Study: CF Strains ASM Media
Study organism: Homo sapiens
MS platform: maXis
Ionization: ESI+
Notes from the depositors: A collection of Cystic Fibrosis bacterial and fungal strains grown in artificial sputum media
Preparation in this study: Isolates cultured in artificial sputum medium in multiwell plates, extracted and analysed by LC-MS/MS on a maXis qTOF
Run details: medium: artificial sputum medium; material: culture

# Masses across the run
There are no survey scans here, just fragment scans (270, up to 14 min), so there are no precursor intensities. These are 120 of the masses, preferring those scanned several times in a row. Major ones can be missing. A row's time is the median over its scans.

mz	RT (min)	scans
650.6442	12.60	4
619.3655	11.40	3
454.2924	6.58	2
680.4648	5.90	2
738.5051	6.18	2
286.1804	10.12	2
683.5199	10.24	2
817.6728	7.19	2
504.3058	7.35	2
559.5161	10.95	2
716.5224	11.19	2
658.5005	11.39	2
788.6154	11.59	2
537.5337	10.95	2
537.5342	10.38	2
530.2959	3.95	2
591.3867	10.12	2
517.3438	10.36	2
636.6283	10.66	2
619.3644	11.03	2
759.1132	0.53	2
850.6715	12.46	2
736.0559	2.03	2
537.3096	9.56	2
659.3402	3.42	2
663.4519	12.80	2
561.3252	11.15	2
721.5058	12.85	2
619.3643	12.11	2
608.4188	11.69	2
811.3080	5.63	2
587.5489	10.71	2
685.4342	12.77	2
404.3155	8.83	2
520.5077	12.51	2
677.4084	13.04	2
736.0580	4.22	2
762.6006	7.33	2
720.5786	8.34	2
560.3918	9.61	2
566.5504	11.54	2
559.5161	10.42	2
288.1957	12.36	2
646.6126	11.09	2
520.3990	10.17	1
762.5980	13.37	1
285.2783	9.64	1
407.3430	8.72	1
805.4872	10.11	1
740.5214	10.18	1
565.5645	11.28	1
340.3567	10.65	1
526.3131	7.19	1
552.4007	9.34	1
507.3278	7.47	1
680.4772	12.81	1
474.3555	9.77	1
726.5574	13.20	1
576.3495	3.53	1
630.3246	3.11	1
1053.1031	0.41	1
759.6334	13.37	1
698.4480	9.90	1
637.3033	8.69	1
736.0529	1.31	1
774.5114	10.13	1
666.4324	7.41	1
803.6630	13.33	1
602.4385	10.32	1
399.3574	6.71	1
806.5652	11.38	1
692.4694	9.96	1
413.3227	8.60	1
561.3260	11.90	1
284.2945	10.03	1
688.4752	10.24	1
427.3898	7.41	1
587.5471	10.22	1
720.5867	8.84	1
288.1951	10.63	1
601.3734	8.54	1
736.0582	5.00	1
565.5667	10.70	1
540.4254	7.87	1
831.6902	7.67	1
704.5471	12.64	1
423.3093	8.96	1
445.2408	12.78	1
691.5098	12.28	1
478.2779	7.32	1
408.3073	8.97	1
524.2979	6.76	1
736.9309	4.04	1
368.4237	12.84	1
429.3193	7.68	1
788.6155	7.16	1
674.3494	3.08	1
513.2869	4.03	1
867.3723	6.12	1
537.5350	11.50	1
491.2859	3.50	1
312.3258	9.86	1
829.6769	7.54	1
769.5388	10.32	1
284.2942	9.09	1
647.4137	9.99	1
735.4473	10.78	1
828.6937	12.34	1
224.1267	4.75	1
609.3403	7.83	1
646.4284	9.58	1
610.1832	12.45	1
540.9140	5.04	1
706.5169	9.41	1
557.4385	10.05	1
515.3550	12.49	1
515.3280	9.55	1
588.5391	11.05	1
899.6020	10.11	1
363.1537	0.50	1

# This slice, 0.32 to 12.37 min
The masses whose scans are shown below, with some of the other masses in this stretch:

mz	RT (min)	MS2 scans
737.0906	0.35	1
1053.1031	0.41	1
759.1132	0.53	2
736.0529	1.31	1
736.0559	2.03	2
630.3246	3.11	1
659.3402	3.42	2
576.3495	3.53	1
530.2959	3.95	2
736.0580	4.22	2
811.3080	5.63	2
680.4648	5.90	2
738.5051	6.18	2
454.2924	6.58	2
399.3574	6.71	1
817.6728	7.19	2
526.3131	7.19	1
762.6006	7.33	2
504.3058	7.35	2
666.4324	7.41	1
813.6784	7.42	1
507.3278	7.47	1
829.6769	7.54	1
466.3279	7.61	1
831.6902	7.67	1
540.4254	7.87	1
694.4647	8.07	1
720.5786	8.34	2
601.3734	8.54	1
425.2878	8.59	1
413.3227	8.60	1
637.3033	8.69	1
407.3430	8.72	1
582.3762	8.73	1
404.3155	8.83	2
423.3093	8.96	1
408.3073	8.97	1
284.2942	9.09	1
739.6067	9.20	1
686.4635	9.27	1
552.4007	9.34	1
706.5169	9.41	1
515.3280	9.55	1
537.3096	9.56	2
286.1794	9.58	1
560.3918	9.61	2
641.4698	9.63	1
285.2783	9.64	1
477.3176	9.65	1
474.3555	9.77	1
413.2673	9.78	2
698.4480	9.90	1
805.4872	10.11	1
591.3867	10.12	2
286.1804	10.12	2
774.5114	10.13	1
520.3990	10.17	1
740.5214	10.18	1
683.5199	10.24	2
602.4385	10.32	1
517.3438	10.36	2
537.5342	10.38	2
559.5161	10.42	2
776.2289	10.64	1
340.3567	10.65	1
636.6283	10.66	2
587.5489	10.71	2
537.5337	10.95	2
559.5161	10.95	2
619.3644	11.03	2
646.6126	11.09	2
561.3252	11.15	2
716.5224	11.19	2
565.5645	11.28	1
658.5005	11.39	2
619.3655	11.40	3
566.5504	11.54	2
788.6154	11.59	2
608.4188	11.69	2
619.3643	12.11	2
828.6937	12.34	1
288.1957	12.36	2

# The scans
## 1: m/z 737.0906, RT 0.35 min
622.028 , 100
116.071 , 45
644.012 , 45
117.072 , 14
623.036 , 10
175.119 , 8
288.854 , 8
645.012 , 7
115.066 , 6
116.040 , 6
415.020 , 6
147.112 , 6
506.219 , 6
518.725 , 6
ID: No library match. No formula scored well. By mass alone: 147.112 C6H15N2O2+, 116.071 C5H10NO2+.

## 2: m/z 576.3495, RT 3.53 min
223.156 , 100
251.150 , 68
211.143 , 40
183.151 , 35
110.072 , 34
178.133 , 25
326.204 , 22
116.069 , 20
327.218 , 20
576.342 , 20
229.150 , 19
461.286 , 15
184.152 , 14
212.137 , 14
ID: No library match. No formula scored well. By mass alone: 116.069 C5H10NO2+.

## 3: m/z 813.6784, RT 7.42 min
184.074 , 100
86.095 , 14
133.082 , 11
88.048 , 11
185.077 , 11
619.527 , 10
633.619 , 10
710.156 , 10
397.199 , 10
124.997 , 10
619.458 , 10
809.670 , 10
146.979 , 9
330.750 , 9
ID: Ion formula probably C47H94N2O6P+. A better scan would help confirm this. Estimated probability 0.78.
Fragment ions:
m/z 124.997 C4HN2O3+
m/z 184.074 C5H15NO4P+

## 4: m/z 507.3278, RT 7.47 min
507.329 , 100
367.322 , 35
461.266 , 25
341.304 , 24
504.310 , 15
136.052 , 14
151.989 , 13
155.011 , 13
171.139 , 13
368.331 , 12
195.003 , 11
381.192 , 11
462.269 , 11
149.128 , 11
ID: Ion formula probably C27H48NaO7+. This ion alone may not settle the call.

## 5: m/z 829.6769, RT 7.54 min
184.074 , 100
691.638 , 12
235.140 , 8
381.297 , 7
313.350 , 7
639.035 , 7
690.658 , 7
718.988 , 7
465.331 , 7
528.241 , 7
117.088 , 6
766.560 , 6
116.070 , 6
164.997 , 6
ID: C47H94N2O7P+; most likely C47H93N2O7P as [M+H]+. No structure assigned. Estimated probability 0.74.
Fragment ions:
m/z 116.070 C5H10NO2+
m/z 184.074 C5H15NO4P+
m/z 465.331 C24H50O6P+
m/z 690.658 C41H89NO4P+

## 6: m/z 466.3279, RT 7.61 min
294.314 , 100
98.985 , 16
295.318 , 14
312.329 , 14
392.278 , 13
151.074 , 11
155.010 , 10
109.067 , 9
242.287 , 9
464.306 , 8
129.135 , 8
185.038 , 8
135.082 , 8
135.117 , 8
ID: Tentatively the lipid LPE O-18:1 (C23H48NO6P, [M+H]+). A better scan would help confirm this. Estimated probability 0.54.
Fragment ions:
m/z 98.985 H4O4P+
m/z 135.117 C10H15+
m/z 155.010 C3H8O5P+
m/z 294.314 C20H40N+

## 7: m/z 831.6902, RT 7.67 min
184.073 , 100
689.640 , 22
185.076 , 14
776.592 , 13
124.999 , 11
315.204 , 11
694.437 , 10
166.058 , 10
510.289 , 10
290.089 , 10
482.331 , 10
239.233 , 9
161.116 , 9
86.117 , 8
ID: Ion formula probably C47H96N2O7P+.
Fragment ions:
m/z 161.116 C8H17O3+
m/z 184.073 C5H15NO4P+
m/z 315.204 C12H32N2O5P+

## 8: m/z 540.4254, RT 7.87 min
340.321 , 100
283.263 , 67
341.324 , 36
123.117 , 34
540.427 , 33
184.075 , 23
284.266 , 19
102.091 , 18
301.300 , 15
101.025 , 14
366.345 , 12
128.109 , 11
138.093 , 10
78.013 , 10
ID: Ion formula probably C31H58NO6+. Estimated probability 0.81.
Fragment ions:
m/z 102.091 C5H12NO+
m/z 123.117 C9H15+
m/z 184.075 C12H10NO+
m/z 283.263 C18H35O2+
m/z 340.321 C21H42NO2+
m/z 540.427 precursor

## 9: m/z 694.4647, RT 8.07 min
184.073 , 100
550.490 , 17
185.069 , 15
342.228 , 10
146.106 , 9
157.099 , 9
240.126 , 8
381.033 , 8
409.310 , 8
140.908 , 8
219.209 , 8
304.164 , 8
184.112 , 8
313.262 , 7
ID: C35H69NO10P+; most likely C35H68NO10P as [M+H]+. No structure assigned. Estimated probability 0.74.
Candidates for C35H69NO10P [M]+, with the chance of each:
CCCCCCCCCCCC(=O)OC1C(COP(=O)(O)OCC[N+](C)(C)C)OC(OC)C1OC(=O)CCCCCCCCCCC: 18%
none of these: 82%
Fragment ions:
m/z 184.073 C5H15NO4P+
m/z 184.112 C13H14N+
m/z 219.209 C16H27+
m/z 342.228 C18H32NO5+
m/z 409.310 C21H46O5P+

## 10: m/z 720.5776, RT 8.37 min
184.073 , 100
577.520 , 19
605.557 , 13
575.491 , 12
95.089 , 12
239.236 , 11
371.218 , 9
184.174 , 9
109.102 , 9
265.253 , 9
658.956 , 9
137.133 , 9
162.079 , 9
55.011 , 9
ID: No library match. No formula scored well. By mass alone: 137.133 C10H17+, 109.102 C8H13+.

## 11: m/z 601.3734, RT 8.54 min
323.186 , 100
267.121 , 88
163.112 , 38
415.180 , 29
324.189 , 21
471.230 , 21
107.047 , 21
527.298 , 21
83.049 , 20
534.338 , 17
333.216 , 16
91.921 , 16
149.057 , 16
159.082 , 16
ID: Ion formula probably C35H53O8+. A better scan would help confirm this.

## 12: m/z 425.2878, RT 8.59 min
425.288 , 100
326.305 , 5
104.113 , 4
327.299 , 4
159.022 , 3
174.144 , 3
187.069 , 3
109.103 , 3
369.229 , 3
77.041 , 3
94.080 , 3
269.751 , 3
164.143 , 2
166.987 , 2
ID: Ion formula probably C22H42NaO6+. This ion alone may not settle the call.

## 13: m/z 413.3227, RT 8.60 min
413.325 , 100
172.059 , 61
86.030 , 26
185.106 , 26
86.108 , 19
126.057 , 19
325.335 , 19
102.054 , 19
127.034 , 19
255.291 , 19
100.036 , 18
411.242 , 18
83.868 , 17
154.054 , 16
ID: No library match. No formula scored well. By mass alone: 102.054 C4H8NO2+.

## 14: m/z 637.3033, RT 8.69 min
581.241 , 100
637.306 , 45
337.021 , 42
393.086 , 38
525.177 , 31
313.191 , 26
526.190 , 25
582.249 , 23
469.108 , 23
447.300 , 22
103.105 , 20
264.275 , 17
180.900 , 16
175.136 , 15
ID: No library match. No formula scored well. Mass differences fit C4H8 to 581.241.

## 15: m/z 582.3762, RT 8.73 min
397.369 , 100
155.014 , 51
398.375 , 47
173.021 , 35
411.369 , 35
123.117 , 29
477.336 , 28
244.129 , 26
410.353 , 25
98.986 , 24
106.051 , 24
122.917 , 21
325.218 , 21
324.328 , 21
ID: Tentatively the lipid PS O-22:0 (C28H56NO9P, [M+H]+). Estimated probability 0.56.
Fragment ions:
m/z 123.117 C9H15+
m/z 173.021 C3H10O6P+
m/z 244.129 C8H23NO5P+
m/z 324.328 C21H42NO+
m/z 397.369 C25H49O3+
m/z 477.336 C25H50O6P+

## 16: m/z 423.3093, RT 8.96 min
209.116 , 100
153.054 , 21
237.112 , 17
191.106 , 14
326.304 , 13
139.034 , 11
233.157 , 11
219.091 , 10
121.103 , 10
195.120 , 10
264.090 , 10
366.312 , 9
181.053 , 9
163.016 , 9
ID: Ion formula probably C25H43O5+. A better scan would help confirm this. Estimated probability 0.79.
Fragment ions:
m/z 153.054 C8H9O3+
m/z 191.106 C12H15O2+
m/z 209.116 C12H17O3+
m/z 237.112 C13H17O4+

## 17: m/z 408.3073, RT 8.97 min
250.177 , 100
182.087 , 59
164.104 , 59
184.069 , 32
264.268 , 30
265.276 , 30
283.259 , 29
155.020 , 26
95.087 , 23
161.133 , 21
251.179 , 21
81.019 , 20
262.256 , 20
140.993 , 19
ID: Ion formula probably C24H42NO4+. A better scan would help confirm this.

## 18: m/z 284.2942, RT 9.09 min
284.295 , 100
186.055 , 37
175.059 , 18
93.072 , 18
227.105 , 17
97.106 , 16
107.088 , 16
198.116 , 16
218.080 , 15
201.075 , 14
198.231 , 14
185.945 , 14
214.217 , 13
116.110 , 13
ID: Composition C18H38NO+; not identified further. A better scan would help confirm this. Much of the strong signal is not assigned to this ion.

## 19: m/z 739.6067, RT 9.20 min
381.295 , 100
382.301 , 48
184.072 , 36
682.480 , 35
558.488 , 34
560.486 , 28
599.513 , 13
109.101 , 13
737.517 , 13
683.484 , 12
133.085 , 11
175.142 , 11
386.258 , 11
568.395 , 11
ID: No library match. No formula scored well. By mass alone: 109.101 C8H13+.

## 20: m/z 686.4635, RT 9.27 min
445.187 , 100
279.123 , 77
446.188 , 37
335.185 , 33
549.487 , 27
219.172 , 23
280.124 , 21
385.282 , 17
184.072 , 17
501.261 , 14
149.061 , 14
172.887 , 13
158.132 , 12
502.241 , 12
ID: Composition C40H64NO8+; not identified further. A better scan would help confirm this. Estimated probability 0.93.
Fragment ions:
m/z 279.123 C15H19O5+
m/z 335.185 C19H27O5+
m/z 445.187 C24H29O8+
m/z 502.241 C27H36NO8+

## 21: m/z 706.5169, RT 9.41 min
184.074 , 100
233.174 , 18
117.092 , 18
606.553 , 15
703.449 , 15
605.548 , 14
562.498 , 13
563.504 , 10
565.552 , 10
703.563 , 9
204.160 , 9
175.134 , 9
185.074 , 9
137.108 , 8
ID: Ion formula probably C41H73NO6P+.
Fragment ions:
m/z 175.134 C9H19O3+
m/z 184.074 C5H15NO4P+
m/z 204.160 C10H22NO3+

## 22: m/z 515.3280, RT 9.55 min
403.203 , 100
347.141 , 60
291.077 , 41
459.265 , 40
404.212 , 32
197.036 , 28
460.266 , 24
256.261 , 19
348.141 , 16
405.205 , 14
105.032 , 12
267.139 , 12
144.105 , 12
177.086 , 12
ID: Ion formula probably C31H48O4P+. Estimated probability 0.54.
Fragment ions:
m/z 105.032 C7H5O+
m/z 197.036 C9H10O3P+
m/z 291.077 C15H16O4P+
m/z 347.141 C19H24O4P+
m/z 403.203 C23H32O4P+
m/z 459.265 C27H40O4P+ (C4H8 lost)

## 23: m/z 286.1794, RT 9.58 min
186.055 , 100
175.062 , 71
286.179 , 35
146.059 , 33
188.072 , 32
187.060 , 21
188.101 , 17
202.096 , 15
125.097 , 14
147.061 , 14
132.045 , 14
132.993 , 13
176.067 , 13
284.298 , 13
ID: Ion formula probably C18H24NO2+. Estimated probability 0.55.
Candidates for C18H23NO2 [M+H]+, with the chance of each:
1-hydroxy-2-(non-1-en-1-yl)quinolin-4-one, CCCCCCCC=Cc1cc(=O)c2ccccc2n1O: 18%
1-hydroxy-2-[(E)-non-2-enyl]quinolin-4-one, CCCCCCC=CCc1cc(=O)c2ccccc2n1O: 4%
none of these: 78%
Fragment ions:
m/z 125.097 C8H13O+
m/z 132.045 C8H6NO+
m/z 146.059 C9H8NO+
m/z 186.055 C11H8NO2+
m/z 188.072 C11H10NO2+ (C7H14 lost)
m/z 286.179 precursor

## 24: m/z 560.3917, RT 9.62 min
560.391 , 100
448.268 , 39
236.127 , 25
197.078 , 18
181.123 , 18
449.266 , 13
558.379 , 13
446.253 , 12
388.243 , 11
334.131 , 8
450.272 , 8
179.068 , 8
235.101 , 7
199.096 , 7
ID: C31H55NNaO6+; most likely C31H55NO6 as [M+Na]+. No structure assigned. A better scan would help confirm this. Estimated probability 0.74.
Fragment ions:
m/z 179.068 C8H12NaO3+
m/z 181.123 C11H17O2+
m/z 197.078 C8H14NaO4+
m/z 199.096 C10H15O4+
m/z 388.243 C21H35NNaO4+
m/z 446.253 C23H37NNaO6+
m/z 448.268 C23H39NNaO6+
m/z 560.391 precursor

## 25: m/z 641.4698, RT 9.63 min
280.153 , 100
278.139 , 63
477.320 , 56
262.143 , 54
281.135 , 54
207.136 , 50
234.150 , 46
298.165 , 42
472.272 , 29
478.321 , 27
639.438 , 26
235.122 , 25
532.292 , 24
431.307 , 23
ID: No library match. No formula scored well.

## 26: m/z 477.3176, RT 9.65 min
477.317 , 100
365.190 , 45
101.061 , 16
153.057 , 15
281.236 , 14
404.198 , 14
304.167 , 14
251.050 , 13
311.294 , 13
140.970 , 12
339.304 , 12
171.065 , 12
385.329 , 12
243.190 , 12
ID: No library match. No formula scored well. By mass alone: 101.061 C5H9O2+.

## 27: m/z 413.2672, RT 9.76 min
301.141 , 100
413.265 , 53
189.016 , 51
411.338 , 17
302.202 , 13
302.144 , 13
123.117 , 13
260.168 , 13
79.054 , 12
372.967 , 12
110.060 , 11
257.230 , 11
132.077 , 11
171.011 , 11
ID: [M+Na]+ of C24H38O4; a weak lead is Dioctyl Phthalate, CCCCCCCCOC(=O)c1ccccc1C(=O)OCCCCCCCC or something close to it. Estimated probability 0.56. Class: Benzene and substituted derivatives.
Fragment ions:
m/z 79.054 C6H7+
m/z 123.117 C9H15+
m/z 189.016 C8H6NaO4+
m/z 301.141 C16H22NaO4+
m/z 413.265 precursor

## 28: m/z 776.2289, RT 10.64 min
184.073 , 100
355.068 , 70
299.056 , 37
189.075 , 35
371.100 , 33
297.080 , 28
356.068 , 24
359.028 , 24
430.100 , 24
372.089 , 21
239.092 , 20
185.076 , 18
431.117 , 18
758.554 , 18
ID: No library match. No formula scored well.

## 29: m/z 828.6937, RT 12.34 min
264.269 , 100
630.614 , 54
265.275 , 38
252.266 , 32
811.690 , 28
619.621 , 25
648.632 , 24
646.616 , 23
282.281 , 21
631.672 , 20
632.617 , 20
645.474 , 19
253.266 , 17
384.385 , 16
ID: C48H94NO9+; most likely C48H93NO9 as [M+H]+. No structure assigned. Estimated probability 0.97.
Candidates for C48H93NO9 [M+H]+, with the chance of each:
CCCCCCCCCCCCCC=CC(O)C(COC1OC(CO)C(O)C(O)C1O)NC(=O)OCCCCCCCCCCCCCCCCCCCCCCC: 8%
none of these: 92%
Fragment ions:
m/z 264.269 C18H34N+
m/z 282.281 C18H36NO+
m/z 384.385 C24H50NO2+
m/z 619.621 C45H79+
m/z 630.614 C42H80NO2+
m/z 631.672 C44H87O+
m/z 632.617 C45H78N+
m/z 646.616 C42H80NO3+
m/z 648.632 C42H82NO3+

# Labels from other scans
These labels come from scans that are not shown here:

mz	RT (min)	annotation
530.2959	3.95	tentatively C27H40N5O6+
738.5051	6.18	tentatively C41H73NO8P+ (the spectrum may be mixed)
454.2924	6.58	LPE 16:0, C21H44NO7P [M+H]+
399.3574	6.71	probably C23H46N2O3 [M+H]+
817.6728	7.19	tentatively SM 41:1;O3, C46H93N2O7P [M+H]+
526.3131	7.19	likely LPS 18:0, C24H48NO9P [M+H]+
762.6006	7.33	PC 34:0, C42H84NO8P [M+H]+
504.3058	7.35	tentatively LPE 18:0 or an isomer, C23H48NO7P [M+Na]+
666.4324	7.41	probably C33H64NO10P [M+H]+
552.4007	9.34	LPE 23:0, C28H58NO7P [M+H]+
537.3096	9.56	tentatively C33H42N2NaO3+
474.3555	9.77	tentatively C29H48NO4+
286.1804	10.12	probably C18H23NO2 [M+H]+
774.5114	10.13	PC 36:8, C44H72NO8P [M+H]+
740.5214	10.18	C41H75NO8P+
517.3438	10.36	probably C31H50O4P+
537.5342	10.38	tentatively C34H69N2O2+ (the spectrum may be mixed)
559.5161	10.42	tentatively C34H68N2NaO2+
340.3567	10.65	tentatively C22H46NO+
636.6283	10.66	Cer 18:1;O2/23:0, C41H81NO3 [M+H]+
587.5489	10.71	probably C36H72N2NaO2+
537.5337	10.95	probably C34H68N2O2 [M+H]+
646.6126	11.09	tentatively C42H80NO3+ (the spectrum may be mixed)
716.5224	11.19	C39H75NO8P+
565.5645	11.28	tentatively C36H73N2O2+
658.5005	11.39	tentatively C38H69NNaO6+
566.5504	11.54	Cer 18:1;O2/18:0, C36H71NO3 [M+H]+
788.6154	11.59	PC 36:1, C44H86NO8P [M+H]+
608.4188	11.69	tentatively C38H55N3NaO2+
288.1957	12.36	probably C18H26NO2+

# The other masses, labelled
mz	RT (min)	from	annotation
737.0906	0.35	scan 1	unknown
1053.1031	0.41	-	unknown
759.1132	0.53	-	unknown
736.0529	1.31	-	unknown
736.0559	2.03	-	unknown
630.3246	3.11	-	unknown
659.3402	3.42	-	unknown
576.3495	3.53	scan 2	unknown
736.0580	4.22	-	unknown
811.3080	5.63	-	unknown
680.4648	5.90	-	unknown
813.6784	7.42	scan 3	tentatively C47H94N2O6P+
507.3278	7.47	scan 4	tentatively C27H48NaO7+
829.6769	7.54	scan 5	probably C47H93N2O7P [M+H]+
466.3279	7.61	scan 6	tentatively LPE O-18:1, C23H48NO6P [M+H]+
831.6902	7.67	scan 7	tentatively C47H96N2O7P+
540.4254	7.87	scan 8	tentatively C31H58NO6+
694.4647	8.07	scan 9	probably C35H68NO10P [M+H]+
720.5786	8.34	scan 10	unknown
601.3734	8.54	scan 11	tentatively C35H53O8+
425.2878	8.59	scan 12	tentatively C22H42NaO6+
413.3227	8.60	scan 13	unknown
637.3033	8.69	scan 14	unknown
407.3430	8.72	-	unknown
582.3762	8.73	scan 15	tentatively PS O-22:0, C28H56NO9P [M+H]+
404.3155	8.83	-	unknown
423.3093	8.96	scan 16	tentatively C25H43O5+
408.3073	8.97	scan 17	tentatively C24H42NO4+
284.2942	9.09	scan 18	probably C18H38NO+ (the spectrum may be mixed)
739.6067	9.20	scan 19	unknown
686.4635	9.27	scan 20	probably C40H64NO8+
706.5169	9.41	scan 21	tentatively C41H73NO6P+
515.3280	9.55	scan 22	tentatively C31H48O4P+
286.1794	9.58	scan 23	tentatively C18H24NO2+
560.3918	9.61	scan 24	probably C31H55NO6 [M+Na]+
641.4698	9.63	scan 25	unknown
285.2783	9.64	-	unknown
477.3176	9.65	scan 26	unknown
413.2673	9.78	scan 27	tentatively Dioctyl Phthalate or an isomer, C24H38O4 [M+Na]+, usually a lab contaminant
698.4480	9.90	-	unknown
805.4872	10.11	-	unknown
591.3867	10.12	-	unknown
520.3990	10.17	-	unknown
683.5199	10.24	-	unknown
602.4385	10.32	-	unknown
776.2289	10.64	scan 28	unknown
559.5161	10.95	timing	probably [M+Na]+ of the molecule that gives 537.5337 (C34H68N2O2)
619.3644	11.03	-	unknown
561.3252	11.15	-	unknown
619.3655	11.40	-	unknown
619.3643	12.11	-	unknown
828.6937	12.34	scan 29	probably C48H93NO9 [M+H]+

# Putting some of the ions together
- At 10.95 min, 2 masses probably come from one molecule, C34H68N2O2: 537.5337 [M+H]+ and 559.5161 [M+Na]+.